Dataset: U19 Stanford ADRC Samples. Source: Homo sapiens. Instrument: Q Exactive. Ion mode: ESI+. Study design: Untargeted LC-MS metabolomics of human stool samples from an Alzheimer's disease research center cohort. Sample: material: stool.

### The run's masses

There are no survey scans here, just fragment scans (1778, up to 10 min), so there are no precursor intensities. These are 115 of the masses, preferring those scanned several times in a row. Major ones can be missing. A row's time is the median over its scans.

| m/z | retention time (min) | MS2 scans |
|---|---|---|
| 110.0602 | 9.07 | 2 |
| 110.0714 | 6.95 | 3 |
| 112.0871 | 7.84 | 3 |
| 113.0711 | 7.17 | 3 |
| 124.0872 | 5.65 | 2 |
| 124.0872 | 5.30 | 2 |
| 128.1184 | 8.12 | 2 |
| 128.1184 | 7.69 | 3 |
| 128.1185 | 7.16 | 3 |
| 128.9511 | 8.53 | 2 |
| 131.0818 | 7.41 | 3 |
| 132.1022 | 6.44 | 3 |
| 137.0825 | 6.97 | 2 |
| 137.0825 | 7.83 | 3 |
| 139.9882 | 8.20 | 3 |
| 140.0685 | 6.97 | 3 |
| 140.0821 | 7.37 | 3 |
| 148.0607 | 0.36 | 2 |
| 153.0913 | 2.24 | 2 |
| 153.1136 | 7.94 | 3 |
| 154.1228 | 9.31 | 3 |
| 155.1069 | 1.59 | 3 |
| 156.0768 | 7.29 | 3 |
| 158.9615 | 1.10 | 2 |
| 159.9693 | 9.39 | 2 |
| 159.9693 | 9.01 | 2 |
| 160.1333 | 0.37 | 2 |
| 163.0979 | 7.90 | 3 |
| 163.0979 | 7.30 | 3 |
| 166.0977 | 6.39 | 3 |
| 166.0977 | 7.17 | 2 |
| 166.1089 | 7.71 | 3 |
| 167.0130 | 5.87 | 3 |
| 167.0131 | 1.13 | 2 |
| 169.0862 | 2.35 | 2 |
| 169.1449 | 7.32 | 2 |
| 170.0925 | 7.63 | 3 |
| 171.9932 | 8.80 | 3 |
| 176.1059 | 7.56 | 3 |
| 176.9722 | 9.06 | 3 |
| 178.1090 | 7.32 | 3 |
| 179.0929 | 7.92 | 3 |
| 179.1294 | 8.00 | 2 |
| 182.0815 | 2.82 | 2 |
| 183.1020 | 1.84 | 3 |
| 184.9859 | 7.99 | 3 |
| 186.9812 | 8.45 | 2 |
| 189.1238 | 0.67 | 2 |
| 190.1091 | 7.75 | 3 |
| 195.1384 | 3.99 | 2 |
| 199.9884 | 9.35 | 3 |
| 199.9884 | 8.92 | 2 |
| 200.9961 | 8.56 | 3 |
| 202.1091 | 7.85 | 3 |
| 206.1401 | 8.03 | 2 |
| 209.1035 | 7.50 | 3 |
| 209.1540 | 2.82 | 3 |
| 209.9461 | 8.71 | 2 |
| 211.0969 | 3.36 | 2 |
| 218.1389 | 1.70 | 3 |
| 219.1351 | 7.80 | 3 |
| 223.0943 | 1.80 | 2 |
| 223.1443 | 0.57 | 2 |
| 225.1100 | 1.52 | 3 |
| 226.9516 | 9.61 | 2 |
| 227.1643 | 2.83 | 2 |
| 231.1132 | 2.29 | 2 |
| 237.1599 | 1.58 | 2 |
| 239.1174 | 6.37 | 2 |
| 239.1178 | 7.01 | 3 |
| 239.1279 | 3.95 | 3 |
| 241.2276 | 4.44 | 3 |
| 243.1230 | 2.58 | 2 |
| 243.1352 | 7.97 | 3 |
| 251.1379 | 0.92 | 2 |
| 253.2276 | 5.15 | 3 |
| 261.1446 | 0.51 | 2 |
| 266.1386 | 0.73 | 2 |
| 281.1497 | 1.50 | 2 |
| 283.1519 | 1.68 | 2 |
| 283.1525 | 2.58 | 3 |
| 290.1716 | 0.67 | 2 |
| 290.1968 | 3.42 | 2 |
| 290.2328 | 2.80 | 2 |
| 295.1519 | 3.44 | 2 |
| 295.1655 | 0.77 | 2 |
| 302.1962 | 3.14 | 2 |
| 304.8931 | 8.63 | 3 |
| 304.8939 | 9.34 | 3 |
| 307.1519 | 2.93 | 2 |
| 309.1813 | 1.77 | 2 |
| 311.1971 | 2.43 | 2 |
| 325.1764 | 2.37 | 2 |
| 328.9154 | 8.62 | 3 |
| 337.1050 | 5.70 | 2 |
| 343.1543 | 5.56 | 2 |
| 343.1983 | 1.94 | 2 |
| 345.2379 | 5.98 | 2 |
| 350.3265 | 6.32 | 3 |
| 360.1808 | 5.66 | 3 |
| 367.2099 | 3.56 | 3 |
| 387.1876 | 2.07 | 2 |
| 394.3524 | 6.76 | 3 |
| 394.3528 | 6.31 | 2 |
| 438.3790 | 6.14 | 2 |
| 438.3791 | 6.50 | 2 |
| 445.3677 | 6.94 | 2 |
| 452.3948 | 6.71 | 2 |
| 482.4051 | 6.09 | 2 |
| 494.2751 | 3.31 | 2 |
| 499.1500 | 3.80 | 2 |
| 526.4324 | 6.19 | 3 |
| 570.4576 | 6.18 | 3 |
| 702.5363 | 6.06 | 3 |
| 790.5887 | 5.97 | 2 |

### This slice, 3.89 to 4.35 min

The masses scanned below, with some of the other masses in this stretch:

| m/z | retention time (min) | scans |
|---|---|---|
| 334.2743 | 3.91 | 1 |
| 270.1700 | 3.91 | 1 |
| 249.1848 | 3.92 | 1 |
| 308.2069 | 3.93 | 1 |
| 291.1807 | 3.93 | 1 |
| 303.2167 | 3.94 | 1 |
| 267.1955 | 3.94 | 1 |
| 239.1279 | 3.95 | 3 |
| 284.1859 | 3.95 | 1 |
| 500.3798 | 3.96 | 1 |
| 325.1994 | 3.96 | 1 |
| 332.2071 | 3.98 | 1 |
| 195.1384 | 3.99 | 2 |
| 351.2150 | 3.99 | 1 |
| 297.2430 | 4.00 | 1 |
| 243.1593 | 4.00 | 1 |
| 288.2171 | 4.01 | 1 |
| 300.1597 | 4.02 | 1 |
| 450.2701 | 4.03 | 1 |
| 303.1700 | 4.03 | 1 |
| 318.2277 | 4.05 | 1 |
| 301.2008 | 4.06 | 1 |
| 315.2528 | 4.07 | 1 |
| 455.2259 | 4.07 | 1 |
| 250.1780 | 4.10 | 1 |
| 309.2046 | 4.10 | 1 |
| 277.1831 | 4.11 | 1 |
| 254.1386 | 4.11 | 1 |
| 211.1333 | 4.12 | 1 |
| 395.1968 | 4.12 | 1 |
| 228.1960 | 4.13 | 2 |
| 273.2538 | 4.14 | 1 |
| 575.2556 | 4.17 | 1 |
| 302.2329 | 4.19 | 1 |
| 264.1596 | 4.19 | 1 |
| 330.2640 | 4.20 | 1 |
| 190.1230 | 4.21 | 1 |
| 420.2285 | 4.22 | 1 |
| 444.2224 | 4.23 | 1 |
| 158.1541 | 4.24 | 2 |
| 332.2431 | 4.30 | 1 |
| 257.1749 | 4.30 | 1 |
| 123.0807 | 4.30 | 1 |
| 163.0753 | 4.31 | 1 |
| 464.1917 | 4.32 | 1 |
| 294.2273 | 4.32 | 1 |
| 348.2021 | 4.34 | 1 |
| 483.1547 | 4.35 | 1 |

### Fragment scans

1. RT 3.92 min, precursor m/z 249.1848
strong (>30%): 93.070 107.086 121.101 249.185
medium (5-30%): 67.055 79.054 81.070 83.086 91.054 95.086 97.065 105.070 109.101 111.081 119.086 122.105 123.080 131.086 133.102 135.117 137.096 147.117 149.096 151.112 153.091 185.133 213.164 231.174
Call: Composition C16H25O2+; not identified further. Confidence 1.00.
Annotated peaks: 67.055 = C5H7+; 79.054 = C6H7+; 81.070 = C6H9+; 83.086 = C6H11+; 91.054 = C7H7+; 93.070 = C7H9+; 95.086 = C7H11+; 97.065 = C6H9O+; 105.070 = C8H9+; 107.086 = C8H11+; 109.101 = C8H13+; 111.081 = C7H11O+; 119.086 = C9H11+; 121.101 = C9H13+; 123.080 = C8H11O+; 131.086 = C10H11+; 133.102 = C10H13+; 135.117 = C10H15+; 137.096 = C9H13O+; 147.117 = C11H15+; 149.096 = C10H13O+; 151.112 = C10H15O+; 153.091 = C9H13O2+; 185.133 = C14H17+; 213.164 = C16H21+; 231.174 = C16H23O+; 249.185 = C16H25O2+ (precursor)

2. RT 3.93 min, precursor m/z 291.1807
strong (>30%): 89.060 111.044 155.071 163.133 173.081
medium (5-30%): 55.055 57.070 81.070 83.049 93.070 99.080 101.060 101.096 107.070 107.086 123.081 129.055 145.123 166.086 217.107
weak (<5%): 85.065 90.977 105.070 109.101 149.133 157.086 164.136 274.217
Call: C14H27O6+; most likely C14H26O6 as [M+H]+. No structure assigned. Confidence 0.97.
Candidates for C14H26O6 [M+H]+, with the chance of each: 6-[2-(2-butoxyethoxy)ethoxy]-6-oxohexanoic acid, CCCCOCCOCCOC(=O)CCCCC(=O)O: 0.46; none of these: 0.54
Annotated peaks: 55.055 = C4H7+; 57.070 = C4H9+; 81.070 = C6H9+; 83.049 = C5H7O+; 85.065 = C5H9O+; 89.060 = C4H9O2+; 93.070 = C7H9+; 99.080 = C6H11O+; 101.060 = C5H9O2+; 101.096 = C6H13O+; 105.070 = C8H9+; 107.070 = C4H11O3+; 107.086 = C8H11+; 109.101 = C8H13+; 111.044 = C6H7O2+; 123.081 = C8H11O+; 129.055 = C6H9O3+; 145.123 = C8H17O2+; 155.071 = C8H11O3+; 157.086 = C8H13O3+; 163.133 = C8H19O3+; 173.081 = C8H13O4+; 217.107 = C10H17O5+

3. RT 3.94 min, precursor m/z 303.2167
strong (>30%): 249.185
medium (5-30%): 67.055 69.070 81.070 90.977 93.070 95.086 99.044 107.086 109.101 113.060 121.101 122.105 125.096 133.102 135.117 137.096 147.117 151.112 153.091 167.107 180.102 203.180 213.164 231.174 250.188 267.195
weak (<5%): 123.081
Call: C16H31O5+; most likely C16H30O5 as [M+H]+. No structure assigned. Confidence 0.98. Class: Fatty Acyls.
Annotated peaks: 67.055 = C5H7+; 69.070 = C5H9+; 81.070 = C6H9+; 93.070 = C7H9+; 95.086 = C7H11+; 99.044 = C5H7O2+; 107.086 = C8H11+; 109.101 = C8H13+; 113.060 = C6H9O2+; 121.101 = C9H13+; 123.081 = C8H11O+; 125.096 = C8H13O+; 133.102 = C10H13+; 135.117 = C10H15+; 137.096 = C9H13O+; 147.117 = C11H15+; 151.112 = C10H15O+; 153.091 = C9H13O2+; 203.180 = C15H23+; 213.164 = C16H21+; 231.174 = C16H23O+; 249.185 = C16H25O2+; 267.195 = C16H27O3+

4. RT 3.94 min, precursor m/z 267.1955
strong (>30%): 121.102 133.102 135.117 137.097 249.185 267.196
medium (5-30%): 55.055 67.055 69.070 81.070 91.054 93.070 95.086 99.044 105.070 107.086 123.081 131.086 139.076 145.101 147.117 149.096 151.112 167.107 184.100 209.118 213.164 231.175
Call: Appears at about the same time as scan 3, and the two masses fit one molecule, C16H30O5, as [M+H]+ there and [M+H-2H2O]+ here. That would make the ion C16H27O3+.
Annotated peaks: 55.055 = C4H7+; 67.055 = C5H7+; 69.070 = C5H9+; 81.070 = C6H9+; 91.054 = C7H7+; 93.070 = C7H9+; 95.086 = C7H11+; 99.044 = C5H7O2+; 105.070 = C8H9+; 107.086 = C8H11+; 121.102 = C9H13+; 123.081 = C8H11O+; 131.086 = C10H11+; 133.102 = C10H13+; 135.117 = C10H15+; 137.097 = C9H13O+; 139.076 = C8H11O2+; 145.101 = C11H13+; 147.117 = C11H15+; 149.096 = C10H13O+; 151.112 = C10H15O+; 167.107 = C10H15O2+; 209.118 = C12H17O3+; 213.164 = C16H21+; 231.175 = C16H23O+; 249.185 = C16H25O2+; 267.196 = C16H27O3+ (precursor)

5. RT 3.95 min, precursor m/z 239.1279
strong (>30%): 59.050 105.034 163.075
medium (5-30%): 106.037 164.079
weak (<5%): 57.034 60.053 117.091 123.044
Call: C13H19O4+; most likely C13H18O4 as [M+H]+. No structure assigned. Confidence 0.99. Class: Benzene and substituted derivatives.
Candidates for C13H18O4 [M+H]+, with the chance of each: 1-(1-hydroxypropan-2-yloxy)propan-2-yl benzoate, CC(CO)OCC(C)OC(=O)c1ccccc1: 0.05; 3-(3-hydroxypropoxy)propyl benzoate, O=C(OCCCOCCCO)c1ccccc1: 0.04; 1-(2-hydroxypropoxy)propan-2-yl benzoate, CC(O)COCC(C)OC(=O)c1ccccc1: 0.03; none of these: 0.88
Annotated peaks: 57.034 = C3H5O+; 59.050 = C3H7O+; 105.034 = C7H5O+; 117.091 = C6H13O2+; 163.075 = C10H11O2+

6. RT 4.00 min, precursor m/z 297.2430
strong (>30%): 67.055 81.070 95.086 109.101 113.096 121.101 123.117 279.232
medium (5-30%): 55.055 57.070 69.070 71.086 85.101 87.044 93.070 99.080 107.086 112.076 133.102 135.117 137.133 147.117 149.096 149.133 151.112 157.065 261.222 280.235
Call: Precursor ion composition C18H33O3+; no structure assigned.
Annotated peaks: 55.055 = C4H7+; 57.070 = C4H9+; 67.055 = C5H7+; 69.070 = C5H9+; 71.086 = C5H11+; 81.070 = C6H9+; 85.101 = C6H13+; 87.044 = C4H7O2+; 93.070 = C7H9+; 95.086 = C7H11+; 99.080 = C6H11O+; 107.086 = C8H11+; 109.101 = C8H13+; 113.096 = C7H13O+; 121.101 = C9H13+; 123.117 = C9H15+; 133.102 = C10H13+; 135.117 = C10H15+; 137.133 = C10H17+; 147.117 = C11H15+; 149.096 = C10H13O+; 149.133 = C11H17+; 151.112 = C10H15O+; 261.222 = C18H29O+; 279.232 = C18H31O2+

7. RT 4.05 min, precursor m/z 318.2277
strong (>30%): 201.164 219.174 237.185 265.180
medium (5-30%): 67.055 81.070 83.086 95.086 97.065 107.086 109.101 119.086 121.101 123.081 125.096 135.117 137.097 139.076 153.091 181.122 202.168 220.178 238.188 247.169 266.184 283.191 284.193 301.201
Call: Composition C16H32NO5+; not identified further. Confidence 1.00.
Annotated peaks: 67.055 = C5H7+; 81.070 = C6H9+; 83.086 = C6H11+; 95.086 = C7H11+; 97.065 = C6H9O+; 107.086 = C8H11+; 109.101 = C8H13+; 119.086 = C9H11+; 121.101 = C9H13+; 123.081 = C8H11O+; 125.096 = C8H13O+; 135.117 = C10H15+; 137.097 = C9H13O+; 139.076 = C8H11O2+; 153.091 = C9H13O2+; 201.164 = C15H21+; 219.174 = C15H23O+; 237.185 = C15H25O2+; 247.169 = C16H23O2+; 265.180 = C16H25O3+; 283.191 = C16H27O4+; 301.201 = C16H29O5+

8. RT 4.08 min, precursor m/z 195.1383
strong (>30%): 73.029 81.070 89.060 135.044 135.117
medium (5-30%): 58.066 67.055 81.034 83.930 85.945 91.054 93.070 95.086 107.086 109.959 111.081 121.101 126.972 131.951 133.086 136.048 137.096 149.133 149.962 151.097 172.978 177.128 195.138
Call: Composition C12H19O2+; not identified further. Confidence 1.00.
Annotated peaks: 67.055 = C5H7+; 73.029 = C3H5O2+; 81.034 = C5H5O+; 81.070 = C6H9+; 91.054 = C7H7+; 93.070 = C7H9+; 95.086 = C7H11+; 107.086 = C8H11+; 111.081 = C7H11O+; 121.101 = C9H13+; 135.117 = C10H15+; 137.096 = C9H13O+; 149.133 = C11H17+; 177.128 = C12H17O+; 195.138 = C12H19O2+ (precursor)

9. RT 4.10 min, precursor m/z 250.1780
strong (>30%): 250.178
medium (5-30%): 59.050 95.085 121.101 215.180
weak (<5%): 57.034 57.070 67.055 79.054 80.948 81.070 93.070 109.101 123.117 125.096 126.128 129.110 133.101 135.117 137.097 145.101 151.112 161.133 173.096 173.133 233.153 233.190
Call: Tentatively 13-aminotridec-8-enoic acid, NCCCCC=CCCCCCCC(=O)O or a related isomer (C13H25NO2, [M+Na]+). Another ion of the same compound would help confirm this. Confidence 0.62.
Annotated peaks: 57.034 = C3H5O+; 57.070 = C4H9+; 59.050 = C3H7O+; 67.055 = C5H7+; 79.054 = C6H7+; 81.070 = C6H9+; 93.070 = C7H9+; 95.085 = C7H11+; 109.101 = C8H13+; 121.101 = C9H13+; 123.117 = C9H15+; 125.096 = C8H13O+; 126.128 = C8H16N+; 133.101 = C10H13+; 135.117 = C10H15+; 137.097 = C9H13O+; 145.101 = C11H13+; 151.112 = C10H15O+; 161.133 = C12H17+; 173.133 = C13H17+; 250.178 = C13H25NNaO2+ (precursor)

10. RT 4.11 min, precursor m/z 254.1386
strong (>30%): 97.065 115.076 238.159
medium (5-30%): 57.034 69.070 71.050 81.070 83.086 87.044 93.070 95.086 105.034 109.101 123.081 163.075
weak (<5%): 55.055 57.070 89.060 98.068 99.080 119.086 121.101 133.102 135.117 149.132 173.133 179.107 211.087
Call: C13H20NO4+; most likely C13H16O4 as [M+NH4]+. No structure assigned. Confidence 0.92.
Annotated peaks: 55.055 = C4H7+; 57.034 = C3H5O+; 57.070 = C4H9+; 69.070 = C5H9+; 71.050 = C4H7O+; 81.070 = C6H9+; 83.086 = C6H11+; 87.044 = C4H7O2+; 89.060 = C4H9O2+; 93.070 = C7H9+; 95.086 = C7H11+; 97.065 = C6H9O+; 99.080 = C6H11O+; 105.034 = C7H5O+; 109.101 = C8H13+; 115.076 = C6H11O2+; 119.086 = C9H11+; 121.101 = C9H13+; 123.081 = C8H11O+; 133.102 = C10H13+; 135.117 = C10H15+; 149.132 = C11H17+; 163.075 = C10H11O2+; 179.107 = C11H15O2+

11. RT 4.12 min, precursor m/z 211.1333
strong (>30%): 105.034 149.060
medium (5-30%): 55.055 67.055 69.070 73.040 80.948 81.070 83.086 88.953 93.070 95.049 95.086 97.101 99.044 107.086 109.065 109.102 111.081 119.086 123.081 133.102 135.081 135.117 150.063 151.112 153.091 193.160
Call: C12H19O3+; most likely C12H18O3 as [M+H]+. No structure assigned. Confidence 1.00.
Candidates for C12H18O3 [M+H]+, with the chance of each: Jasmonic acid, CCC=CCC1C(=O)CCC1CC(=O)O: 0.16; none of these: 0.84
Annotated peaks: 55.055 = C4H7+; 67.055 = C5H7+; 69.070 = C5H9+; 81.070 = C6H9+; 83.086 = C6H11+; 93.070 = C7H9+; 95.049 = C6H7O+; 95.086 = C7H11+; 97.101 = C7H13+; 99.044 = C5H7O2+; 105.034 = C7H5O+; 107.086 = C8H11+; 109.065 = C7H9O+; 109.102 = C8H13+; 111.081 = C7H11O+; 119.086 = C9H11+; 123.081 = C8H11O+; 133.102 = C10H13+; 135.081 = C9H11O+; 135.117 = C10H15+; 149.060 = C9H9O2+; 151.112 = C10H15O+; 153.091 = C9H13O2+

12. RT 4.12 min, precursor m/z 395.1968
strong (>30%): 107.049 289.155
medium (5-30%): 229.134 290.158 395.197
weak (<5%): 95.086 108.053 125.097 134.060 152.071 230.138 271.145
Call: C23H27N2O4+; most likely C23H26N2O4 as [M+H]+. No structure assigned. Confidence 0.97.
Annotated peaks: 107.049 = C7H7O+; 125.097 = C8H13O+; 152.071 = C8H10NO2+; 229.134 = C14H17N2O+; 271.145 = C16H19N2O2+; 289.155 = C16H21N2O3+; 395.197 = C23H27N2O4+ (precursor)

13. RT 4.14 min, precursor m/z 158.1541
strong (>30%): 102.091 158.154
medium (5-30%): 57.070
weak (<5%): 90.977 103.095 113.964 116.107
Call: C9H20NO+; most likely C9H19NO as [M+H]+. No structure assigned. Confidence 0.97.
Annotated peaks: 57.070 = C4H9+; 102.091 = C5H12NO+; 116.107 = C6H14NO+; 158.154 = C9H20NO+ (precursor)

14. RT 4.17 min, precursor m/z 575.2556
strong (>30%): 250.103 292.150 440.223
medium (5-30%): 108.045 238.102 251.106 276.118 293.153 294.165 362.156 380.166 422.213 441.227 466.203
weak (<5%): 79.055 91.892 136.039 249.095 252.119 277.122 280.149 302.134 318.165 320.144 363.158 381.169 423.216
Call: Tentative: para-Hydroxyatorvastatin (C33H35FN2O6, [M+H]+), c1(-c2ccc(F)cc2)c(-c2ccccc2)c(C(=O)Nc2ccc(O)cc2)c(C(C)C)n1CCC(O)CC(O)CC(=O)O, or a close isomer. Alternative with the same formula: ortho-Hydroxyatorvastatin (CC(C)c1c(C(=O)Nc2ccccc2O)c(-c2ccccc2)c(-c2ccc(F)cc2)n1CCC(O)CC(O)CC(=O)O).
Annotated peaks: 79.055 = C6H7+; 108.045 = C6H6NO+; 136.039 = C7H6NO2+; 238.102 = C16H13FN+; 250.103 = C17H13FN+; 252.119 = C17H15FN+; 276.118 = C19H15FN+; 280.149 = C19H19FN+; 292.150 = C20H19FN+; 294.165 = C20H21FN+; 302.134 = C21H17FN+; 318.165 = C22H21FN+

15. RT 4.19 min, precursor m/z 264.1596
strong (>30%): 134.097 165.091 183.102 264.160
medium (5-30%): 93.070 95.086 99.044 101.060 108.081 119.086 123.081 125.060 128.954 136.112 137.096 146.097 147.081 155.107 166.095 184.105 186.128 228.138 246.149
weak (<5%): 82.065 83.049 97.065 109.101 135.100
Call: Composition C15H22NO3+; not identified further. Confidence 0.99.
Annotated peaks: 82.065 = C5H8N+; 83.049 = C5H7O+; 93.070 = C7H9+; 95.086 = C7H11+; 97.065 = C6H9O+; 99.044 = C5H7O2+; 101.060 = C5H9O2+; 108.081 = C7H10N+; 109.101 = C8H13+; 119.086 = C9H11+; 123.081 = C8H11O+; 125.060 = C7H9O2+; 134.097 = C9H12N+; 136.112 = C9H14N+; 137.096 = C9H13O+; 146.097 = C10H12N+; 147.081 = C10H11O+; 155.107 = C9H15O2+; 165.091 = C10H13O2+; 183.102 = C10H15O3+; 186.128 = C13H16N+; 228.138 = C15H18NO+; 246.149 = C15H20NO2+; 264.160 = C15H22NO3+ (precursor)

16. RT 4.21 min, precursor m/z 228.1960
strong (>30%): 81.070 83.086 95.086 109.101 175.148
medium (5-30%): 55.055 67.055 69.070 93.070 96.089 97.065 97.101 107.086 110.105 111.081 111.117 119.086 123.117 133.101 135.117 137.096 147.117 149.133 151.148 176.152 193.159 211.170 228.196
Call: Elutes with scan 9, and the two masses fit one molecule, C13H25NO2, as [M+Na]+ there and [M+H]+ here. So this ion is probably C13H26NO2+.
Annotated peaks: 55.055 = C4H7+; 67.055 = C5H7+; 69.070 = C5H9+; 81.070 = C6H9+; 83.086 = C6H11+; 93.070 = C7H9+; 95.086 = C7H11+; 97.065 = C6H9O+; 97.101 = C7H13+; 107.086 = C8H11+; 109.101 = C8H13+; 111.081 = C7H11O+; 111.117 = C8H15+; 119.086 = C9H11+; 123.117 = C9H15+; 133.101 = C10H13+; 135.117 = C10H15+; 147.117 = C11H15+; 149.133 = C11H17+; 151.148 = C11H19+; 175.148 = C13H19+; 193.159 = C13H21O+; 211.170 = C13H23O2+; 228.196 = C13H26NO2+ (precursor)

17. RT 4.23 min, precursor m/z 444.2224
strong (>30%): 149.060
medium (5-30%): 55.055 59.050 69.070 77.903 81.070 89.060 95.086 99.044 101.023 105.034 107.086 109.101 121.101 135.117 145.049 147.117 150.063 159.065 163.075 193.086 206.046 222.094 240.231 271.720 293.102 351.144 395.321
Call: C21H34NO9+; most likely C21H30O9 as [M+NH4]+. No structure assigned. Confidence 0.93. Class: Benzene and substituted derivatives.
Annotated peaks: 55.055 = C4H7+; 59.050 = C3H7O+; 69.070 = C5H9+; 81.070 = C6H9+; 89.060 = C4H9O2+; 95.086 = C7H11+; 99.044 = C5H7O2+; 101.023 = C4H5O3+; 105.034 = C7H5O+; 107.086 = C8H11+; 109.101 = C8H13+; 121.101 = C9H13+; 135.117 = C10H15+; 145.049 = C6H9O4+; 147.117 = C11H15+; 149.060 = C9H9O2+; 159.065 = C7H11O4+; 163.075 = C10H11O2+; 193.086 = C11H13O3+; 206.046 = C10H8NO4+; 351.144 = C18H23O7+

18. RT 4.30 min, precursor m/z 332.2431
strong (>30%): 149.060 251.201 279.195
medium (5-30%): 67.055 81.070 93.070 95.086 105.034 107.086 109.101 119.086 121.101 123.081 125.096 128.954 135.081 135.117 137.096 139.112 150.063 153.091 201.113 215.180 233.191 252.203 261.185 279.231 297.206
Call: Tentatively 5-oxoheptadecanedioic acid, O=C(O)CCCCCCCCCCCC(=O)CCCC(=O)O or a related isomer (C17H30O5, [M+NH4]+). Confidence 0.51. Class: Fatty Acyls.
Annotated peaks: 67.055 = C5H7+; 81.070 = C6H9+; 93.070 = C7H9+; 95.086 = C7H11+; 105.034 = C7H5O+; 107.086 = C8H11+; 109.101 = C8H13+; 119.086 = C9H11+; 121.101 = C9H13+; 123.081 = C8H11O+; 125.096 = C8H13O+; 135.081 = C9H11O+; 135.117 = C10H15+; 137.096 = C9H13O+; 139.112 = C9H15O+; 149.060 = C9H9O2+; 153.091 = C9H13O2+; 201.113 = C10H17O4+; 215.180 = C16H23+; 233.191 = C16H25O+; 251.201 = C16H27O2+; 261.185 = C17H25O2+; 279.195 = C17H27O3+; 297.206 = C17H29O4+

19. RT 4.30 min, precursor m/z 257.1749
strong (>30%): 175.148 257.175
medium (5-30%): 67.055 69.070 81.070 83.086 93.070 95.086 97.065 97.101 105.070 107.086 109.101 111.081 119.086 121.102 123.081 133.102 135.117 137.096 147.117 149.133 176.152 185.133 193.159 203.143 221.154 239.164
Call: A weak lead: FA 14:2;O2, C14H24O4, [M+H]+. Confidence 0.65.
Annotated peaks: 67.055 = C5H7+; 69.070 = C5H9+; 81.070 = C6H9+; 83.086 = C6H11+; 93.070 = C7H9+; 95.086 = C7H11+; 97.065 = C6H9O+; 97.101 = C7H13+; 105.070 = C8H9+; 107.086 = C8H11+; 109.101 = C8H13+; 111.081 = C7H11O+; 119.086 = C9H11+; 121.102 = C9H13+; 123.081 = C8H11O+; 133.102 = C10H13+; 135.117 = C10H15+; 137.096 = C9H13O+; 147.117 = C11H15+; 149.133 = C11H17+; 175.148 = C13H19+; 185.133 = C14H17+; 193.159 = C13H21O+; 203.143 = C14H19O+; 221.154 = C14H21O2+; 239.164 = C14H23O3+; 257.175 = C14H25O4+ (precursor)

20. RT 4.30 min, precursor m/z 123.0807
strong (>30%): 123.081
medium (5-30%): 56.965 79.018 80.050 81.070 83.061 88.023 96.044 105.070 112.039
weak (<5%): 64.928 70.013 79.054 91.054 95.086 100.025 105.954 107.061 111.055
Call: C8H11O+; most likely C8H10O as [M+H]+. No structure assigned.

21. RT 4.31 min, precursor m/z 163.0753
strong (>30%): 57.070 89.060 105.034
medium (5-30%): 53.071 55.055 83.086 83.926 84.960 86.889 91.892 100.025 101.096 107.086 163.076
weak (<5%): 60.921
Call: Composition C10H11O2+; not identified further. A better scan would help confirm this. Confidence 0.98.
Candidates for C10H10O2 [M+H]+, with the chance of each: Benzoylacetone, CC(=O)CC(=O)c1ccccc1: 0.32; none of these: 0.68
Annotated peaks: 55.055 = C4H7+; 105.034 = C7H5O+; 107.086 = C8H11+; 163.076 = C10H11O2+ (precursor)

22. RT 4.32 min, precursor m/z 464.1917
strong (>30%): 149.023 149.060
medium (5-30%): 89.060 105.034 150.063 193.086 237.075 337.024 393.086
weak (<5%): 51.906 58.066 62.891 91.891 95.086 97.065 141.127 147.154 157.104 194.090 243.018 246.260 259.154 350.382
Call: C23H30NO9+; most likely C23H26O9 as [M+NH4]+. No structure assigned. Confidence 0.97. Class: Benzene and substituted derivatives.
Candidates for C23H26O9 [M+NH4]+, with the chance of each: O=C(OCCOCCOC(=O)c1ccccc1C(=O)OCCOCCO)c1ccccc1 (in silico): 0.23; none of these: 0.77
Annotated peaks: 89.060 = C4H9O2+; 105.034 = C7H5O+; 149.023 = C8H5O3+; 149.060 = C9H9O2+; 193.086 = C11H13O3+; 237.075 = C12H13O5+

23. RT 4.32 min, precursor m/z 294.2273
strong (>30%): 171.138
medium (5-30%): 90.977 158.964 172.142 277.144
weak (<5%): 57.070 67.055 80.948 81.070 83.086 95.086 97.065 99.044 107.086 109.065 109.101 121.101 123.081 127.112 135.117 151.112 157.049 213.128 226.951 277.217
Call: Composition C14H32NO5+; not identified further. Much of the strong signal is not assigned to this ion.

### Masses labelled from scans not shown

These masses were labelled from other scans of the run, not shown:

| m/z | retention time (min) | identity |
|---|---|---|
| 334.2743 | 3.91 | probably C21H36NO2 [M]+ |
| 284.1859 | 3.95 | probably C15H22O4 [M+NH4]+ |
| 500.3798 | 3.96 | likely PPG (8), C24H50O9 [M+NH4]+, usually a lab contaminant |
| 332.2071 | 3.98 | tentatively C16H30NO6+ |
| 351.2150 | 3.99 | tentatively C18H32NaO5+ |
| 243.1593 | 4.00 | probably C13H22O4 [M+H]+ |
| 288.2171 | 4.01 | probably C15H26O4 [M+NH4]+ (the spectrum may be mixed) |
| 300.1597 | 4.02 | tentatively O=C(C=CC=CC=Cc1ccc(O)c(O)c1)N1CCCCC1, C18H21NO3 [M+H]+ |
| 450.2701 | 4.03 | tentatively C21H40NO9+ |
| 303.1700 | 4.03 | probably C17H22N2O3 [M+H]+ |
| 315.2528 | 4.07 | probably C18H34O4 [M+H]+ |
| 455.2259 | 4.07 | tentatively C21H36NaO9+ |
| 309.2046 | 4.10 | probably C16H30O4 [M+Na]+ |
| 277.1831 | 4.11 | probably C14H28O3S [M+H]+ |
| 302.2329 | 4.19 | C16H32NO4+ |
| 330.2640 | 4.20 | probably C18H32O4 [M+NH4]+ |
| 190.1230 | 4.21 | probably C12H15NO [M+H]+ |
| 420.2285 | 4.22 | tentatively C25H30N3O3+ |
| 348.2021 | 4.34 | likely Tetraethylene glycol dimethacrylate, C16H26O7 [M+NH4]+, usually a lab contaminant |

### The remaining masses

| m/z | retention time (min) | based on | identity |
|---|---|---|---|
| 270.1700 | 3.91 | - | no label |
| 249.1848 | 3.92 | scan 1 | C16H25O2+ |
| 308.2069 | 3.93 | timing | probably [M+NH4]+ of the molecule that gives 291.1807 (C14H26O6) |
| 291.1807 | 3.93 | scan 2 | probably C14H26O6 [M+H]+ |
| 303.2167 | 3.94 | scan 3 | probably C16H30O5 [M+H]+ |
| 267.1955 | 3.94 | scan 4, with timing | probably [M+H-2H2O]+ of the molecule that gives 303.2167 (C16H30O5) |
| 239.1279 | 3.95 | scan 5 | probably C13H18O4 [M+H]+ |
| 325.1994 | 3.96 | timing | probably [M+Na]+ of the molecule that gives 303.2167 (C16H30O5) |
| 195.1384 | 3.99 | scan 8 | C12H19O2+ |
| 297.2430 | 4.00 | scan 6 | C18H33O3+ |
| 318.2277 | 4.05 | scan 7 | C16H32NO5+ |
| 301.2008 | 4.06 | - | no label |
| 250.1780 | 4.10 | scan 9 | tentatively 13-aminotridec-8-enoic acid or an isomer, C13H25NO2 [M+Na]+ |
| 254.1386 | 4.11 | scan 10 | probably C13H16O4 [M+NH4]+ |
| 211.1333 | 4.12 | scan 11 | probably C12H18O3 [M+H]+ |
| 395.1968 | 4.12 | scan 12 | probably C23H26N2O4 [M+H]+ |
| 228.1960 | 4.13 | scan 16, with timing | probably [M+H]+ of the molecule that gives 250.1780 (tentatively 13-aminotridec-8-enoic acid or an isomer) |
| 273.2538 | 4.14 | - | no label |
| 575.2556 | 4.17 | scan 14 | tentatively para-Hydroxyatorvastatin or an isomer, C33H35FN2O6 [M+H]+ |
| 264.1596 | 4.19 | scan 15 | C15H22NO3+ |
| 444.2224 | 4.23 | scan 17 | probably C21H30O9 [M+NH4]+ |
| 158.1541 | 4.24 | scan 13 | probably C9H19NO [M+H]+ |
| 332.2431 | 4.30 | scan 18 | tentatively 5-oxoheptadecanedioic acid or an isomer, C17H30O5 [M+NH4]+ |
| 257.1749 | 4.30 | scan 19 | tentatively FA 14:2;O2, C14H24O4 [M+H]+ |
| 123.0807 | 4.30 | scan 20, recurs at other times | probably C8H10O [M+H]+ (perhaps background, or a peak's tail) |
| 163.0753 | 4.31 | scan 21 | probably C10H11O2+ |
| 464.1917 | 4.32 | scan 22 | probably C23H26O9 [M+NH4]+ |
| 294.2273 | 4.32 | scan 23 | probably C14H32NO5+ (the spectrum may be mixed) |
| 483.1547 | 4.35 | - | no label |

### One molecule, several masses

- At 3.93 min, 2 masses probably come from one molecule, C14H26O6: 291.1807 [M+H]+ and 308.2069 [M+NH4]+.
- At 3.94 min, 3 masses probably come from one molecule, C16H30O5: 303.2167 [M+H]+, 325.1994 [M+Na]+ and 267.1955 [M+H-2H2O]+.
- At 4.10 min, 2 masses probably come from one molecule, tentatively 13-aminotridec-8-enoic acid or an isomer (C13H25NO2): 250.1780 [M+Na]+ and 228.1960 [M+H]+.